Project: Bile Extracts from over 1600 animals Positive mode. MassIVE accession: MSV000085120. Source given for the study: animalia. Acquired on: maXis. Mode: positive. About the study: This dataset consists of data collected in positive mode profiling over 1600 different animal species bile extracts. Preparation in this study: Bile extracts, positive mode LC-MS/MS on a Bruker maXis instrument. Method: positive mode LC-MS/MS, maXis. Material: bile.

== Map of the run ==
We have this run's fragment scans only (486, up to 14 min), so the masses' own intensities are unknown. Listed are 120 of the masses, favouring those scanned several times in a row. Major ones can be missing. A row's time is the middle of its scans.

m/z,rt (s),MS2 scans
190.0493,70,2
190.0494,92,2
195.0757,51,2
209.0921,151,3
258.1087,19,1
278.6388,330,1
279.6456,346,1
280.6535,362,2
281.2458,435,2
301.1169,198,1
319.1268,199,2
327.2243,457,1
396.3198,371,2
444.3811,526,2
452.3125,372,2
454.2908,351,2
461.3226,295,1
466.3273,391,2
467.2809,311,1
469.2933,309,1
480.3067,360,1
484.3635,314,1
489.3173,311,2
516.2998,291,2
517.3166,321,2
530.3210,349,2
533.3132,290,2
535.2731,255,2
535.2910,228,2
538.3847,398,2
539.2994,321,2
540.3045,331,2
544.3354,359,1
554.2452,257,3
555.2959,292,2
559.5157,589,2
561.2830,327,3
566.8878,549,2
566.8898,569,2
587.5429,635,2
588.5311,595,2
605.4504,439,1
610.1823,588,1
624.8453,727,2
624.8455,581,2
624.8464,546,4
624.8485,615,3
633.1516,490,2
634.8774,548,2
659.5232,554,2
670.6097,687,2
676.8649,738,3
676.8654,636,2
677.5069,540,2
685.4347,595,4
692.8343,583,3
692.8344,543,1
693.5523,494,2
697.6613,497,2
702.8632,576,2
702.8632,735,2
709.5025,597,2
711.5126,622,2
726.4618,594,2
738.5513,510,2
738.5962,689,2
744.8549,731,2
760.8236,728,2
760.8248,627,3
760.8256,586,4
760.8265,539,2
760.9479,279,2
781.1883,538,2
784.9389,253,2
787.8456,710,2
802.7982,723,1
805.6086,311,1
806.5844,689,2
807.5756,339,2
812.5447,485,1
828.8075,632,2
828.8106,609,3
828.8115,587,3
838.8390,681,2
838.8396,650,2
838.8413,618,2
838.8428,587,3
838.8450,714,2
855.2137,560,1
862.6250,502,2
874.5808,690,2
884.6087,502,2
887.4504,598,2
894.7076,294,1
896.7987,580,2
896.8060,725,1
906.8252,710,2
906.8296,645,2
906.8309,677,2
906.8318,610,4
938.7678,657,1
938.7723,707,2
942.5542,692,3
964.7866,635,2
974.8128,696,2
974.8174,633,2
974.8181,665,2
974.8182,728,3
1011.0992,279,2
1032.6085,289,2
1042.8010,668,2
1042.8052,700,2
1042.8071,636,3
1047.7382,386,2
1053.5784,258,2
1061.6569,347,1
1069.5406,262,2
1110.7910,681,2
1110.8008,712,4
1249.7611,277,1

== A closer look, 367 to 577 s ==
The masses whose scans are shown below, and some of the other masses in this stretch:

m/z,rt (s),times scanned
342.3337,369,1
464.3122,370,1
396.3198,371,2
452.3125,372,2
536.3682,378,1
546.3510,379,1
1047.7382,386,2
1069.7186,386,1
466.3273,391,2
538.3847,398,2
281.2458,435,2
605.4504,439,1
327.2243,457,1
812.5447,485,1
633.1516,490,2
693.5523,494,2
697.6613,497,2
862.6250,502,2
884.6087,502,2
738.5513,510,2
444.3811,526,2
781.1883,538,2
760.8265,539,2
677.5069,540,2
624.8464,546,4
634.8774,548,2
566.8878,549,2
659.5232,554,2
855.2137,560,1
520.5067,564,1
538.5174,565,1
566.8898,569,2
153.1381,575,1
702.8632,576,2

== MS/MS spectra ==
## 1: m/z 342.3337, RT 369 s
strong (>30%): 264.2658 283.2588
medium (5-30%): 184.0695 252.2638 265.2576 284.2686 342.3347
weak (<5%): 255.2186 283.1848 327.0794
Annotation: Best ion formula, uncertain: C21H44NO2+. This scan alone may not settle the call. Some main peaks are unassigned, so the spectrum may be mixed.

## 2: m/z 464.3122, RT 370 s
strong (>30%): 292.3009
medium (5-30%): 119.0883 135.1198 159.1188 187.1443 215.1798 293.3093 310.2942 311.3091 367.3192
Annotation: Peaks explained: 292.3009 C20H38N+, 215.1798 C16H23+. A weak lead: LPE O-18:2, C23H46NO6P, [M+H]+. (p = 0.59)

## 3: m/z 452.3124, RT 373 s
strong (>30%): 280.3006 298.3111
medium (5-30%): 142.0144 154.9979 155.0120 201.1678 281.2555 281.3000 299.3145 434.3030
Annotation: Assigned ions: 434.3030 C22H45NO5P+, 298.3111 C19H40NO+, 280.3006 C19H38N+. A weak lead: LPE O-17:1, C22H46NO6P, [M+H]+. (p = 0.81)

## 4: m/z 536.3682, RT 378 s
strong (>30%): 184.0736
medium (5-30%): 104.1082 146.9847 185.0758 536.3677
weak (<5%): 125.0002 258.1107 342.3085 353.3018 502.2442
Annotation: Assigned ions: 146.9847 C4H4O4P+, 125.0002 C2H6O4P+, 104.1082 C5H14NO+. A weak lead: LPC 19:1, C27H54NO7P, [M+H]+. (p = 0.53)

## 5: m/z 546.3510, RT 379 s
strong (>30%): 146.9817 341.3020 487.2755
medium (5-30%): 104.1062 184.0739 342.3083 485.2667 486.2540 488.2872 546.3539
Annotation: Peaks explained: 487.2755 C23H45NaO7P+, 341.3020 C21H41O3+, 146.9817 C2H5NaO4P+, 104.1062 C5H14NO+. Likely the lipid LPC 18:0 (C26H54NO7P, [M+Na]+). (p = 0.75)

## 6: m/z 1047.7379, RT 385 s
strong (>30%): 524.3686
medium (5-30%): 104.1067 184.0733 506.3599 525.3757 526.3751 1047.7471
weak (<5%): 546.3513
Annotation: Assigned ions: 184.0733 C5H15NO4P+, 104.1067 C5H14NO+. Ion formula C52H109N2O14P2+; adduct and structure open. Some main peaks are unassigned, so the spectrum may be mixed.

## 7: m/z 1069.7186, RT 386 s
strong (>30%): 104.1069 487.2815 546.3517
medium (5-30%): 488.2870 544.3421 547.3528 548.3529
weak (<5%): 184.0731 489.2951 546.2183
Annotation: Ion formula C52H108N2NaO14P2+; adduct and structure open. Some main peaks are unassigned, so the spectrum may be mixed.

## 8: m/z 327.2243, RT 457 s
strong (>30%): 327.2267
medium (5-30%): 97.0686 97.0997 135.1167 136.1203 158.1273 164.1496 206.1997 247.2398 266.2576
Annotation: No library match. Formula: undetermined. Small ions: 135.1167 C10H15+, 97.0997 C7H13+.

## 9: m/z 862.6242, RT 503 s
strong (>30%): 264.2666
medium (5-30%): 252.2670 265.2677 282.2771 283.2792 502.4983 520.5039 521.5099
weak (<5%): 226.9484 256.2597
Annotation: Fragment formulas: 282.2771 C18H36NO+, 264.2666 C18H34N+, 252.2670 C17H34N+. Lipid Hex2Cer 18:1;O2/16:0 (C46H87NO13, [M+H]+), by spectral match.

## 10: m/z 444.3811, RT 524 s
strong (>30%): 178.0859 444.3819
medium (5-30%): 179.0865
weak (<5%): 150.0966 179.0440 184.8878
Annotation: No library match. Candidate ion formulas, none certain: C29H50NO2+ 0.72. Top candidate: [M+H]+ of C29H49NO2.

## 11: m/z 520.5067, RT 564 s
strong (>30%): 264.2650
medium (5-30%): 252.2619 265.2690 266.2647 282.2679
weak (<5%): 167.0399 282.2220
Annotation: Level 3: Cer 18:1;O2/16:0 | C34H67NO3 | [M+H-H2O]+.

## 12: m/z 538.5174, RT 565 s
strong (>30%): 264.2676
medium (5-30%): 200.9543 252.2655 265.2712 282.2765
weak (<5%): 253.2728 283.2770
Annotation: Assigned product ions: 282.2765 C18H36NO+, 264.2676 C18H34N+. Cer 18:1;O2/16:0, C34H67NO3, [M+H]+; ceramide by its class-specific fragments.

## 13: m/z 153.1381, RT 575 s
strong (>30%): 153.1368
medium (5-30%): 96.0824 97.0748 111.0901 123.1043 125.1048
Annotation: Fragments: 111.0901 C6H11N2+, 97.0748 C5H9N2+. Ion formula C9H17N2+; adduct and structure open. (p = 1.00)

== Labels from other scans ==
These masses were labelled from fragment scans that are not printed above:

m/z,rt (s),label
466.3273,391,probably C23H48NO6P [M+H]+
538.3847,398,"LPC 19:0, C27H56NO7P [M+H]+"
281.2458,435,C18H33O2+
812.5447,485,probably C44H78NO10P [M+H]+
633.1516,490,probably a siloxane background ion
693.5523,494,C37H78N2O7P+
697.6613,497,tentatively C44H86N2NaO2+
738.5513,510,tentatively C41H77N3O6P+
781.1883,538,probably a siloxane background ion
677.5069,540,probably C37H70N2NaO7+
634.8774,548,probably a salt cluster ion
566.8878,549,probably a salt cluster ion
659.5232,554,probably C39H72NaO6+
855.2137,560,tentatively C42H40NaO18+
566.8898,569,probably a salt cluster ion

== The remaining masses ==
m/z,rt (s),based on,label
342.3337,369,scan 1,tentatively C21H44NO2+ (the spectrum may be mixed)
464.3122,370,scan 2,"tentatively LPE O-18:2, C23H46NO6P [M+H]+"
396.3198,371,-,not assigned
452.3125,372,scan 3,"tentatively LPE O-17:1, C22H46NO6P [M+H]+"
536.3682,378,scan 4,"tentatively LPC 19:1, C27H54NO7P [M+H]+"
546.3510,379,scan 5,"likely LPC 18:0, C26H54NO7P [M+Na]+"
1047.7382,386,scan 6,probably C52H109N2O14P2+ (the spectrum may be mixed)
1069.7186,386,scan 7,probably C52H108N2NaO14P2+ (the spectrum may be mixed)
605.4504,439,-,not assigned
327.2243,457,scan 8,not assigned
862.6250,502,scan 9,"putatively Hex2Cer 18:1;O2/16:0, C46H87NO13 [M+H]+"
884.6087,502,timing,probably [M+Na]+ of the molecule that gives 862.6250 (putatively Hex2Cer 18:1;O2/16:0)
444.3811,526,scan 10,not assigned
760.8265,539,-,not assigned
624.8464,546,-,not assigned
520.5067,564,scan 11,"Cer 18:1;O2/16:0, C34H67NO3 [M+H-H2O]+"
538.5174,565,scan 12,"Cer 18:1;O2/16:0, C34H67NO3 [M+H]+"
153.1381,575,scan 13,C9H17N2+
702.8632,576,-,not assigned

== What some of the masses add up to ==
- At 502 s, 2 masses probably come from one molecule, putatively Hex2Cer 18:1;O2/16:0 (C46H87NO13): 862.6250 [M+H]+ and 884.6087 [M+Na]+.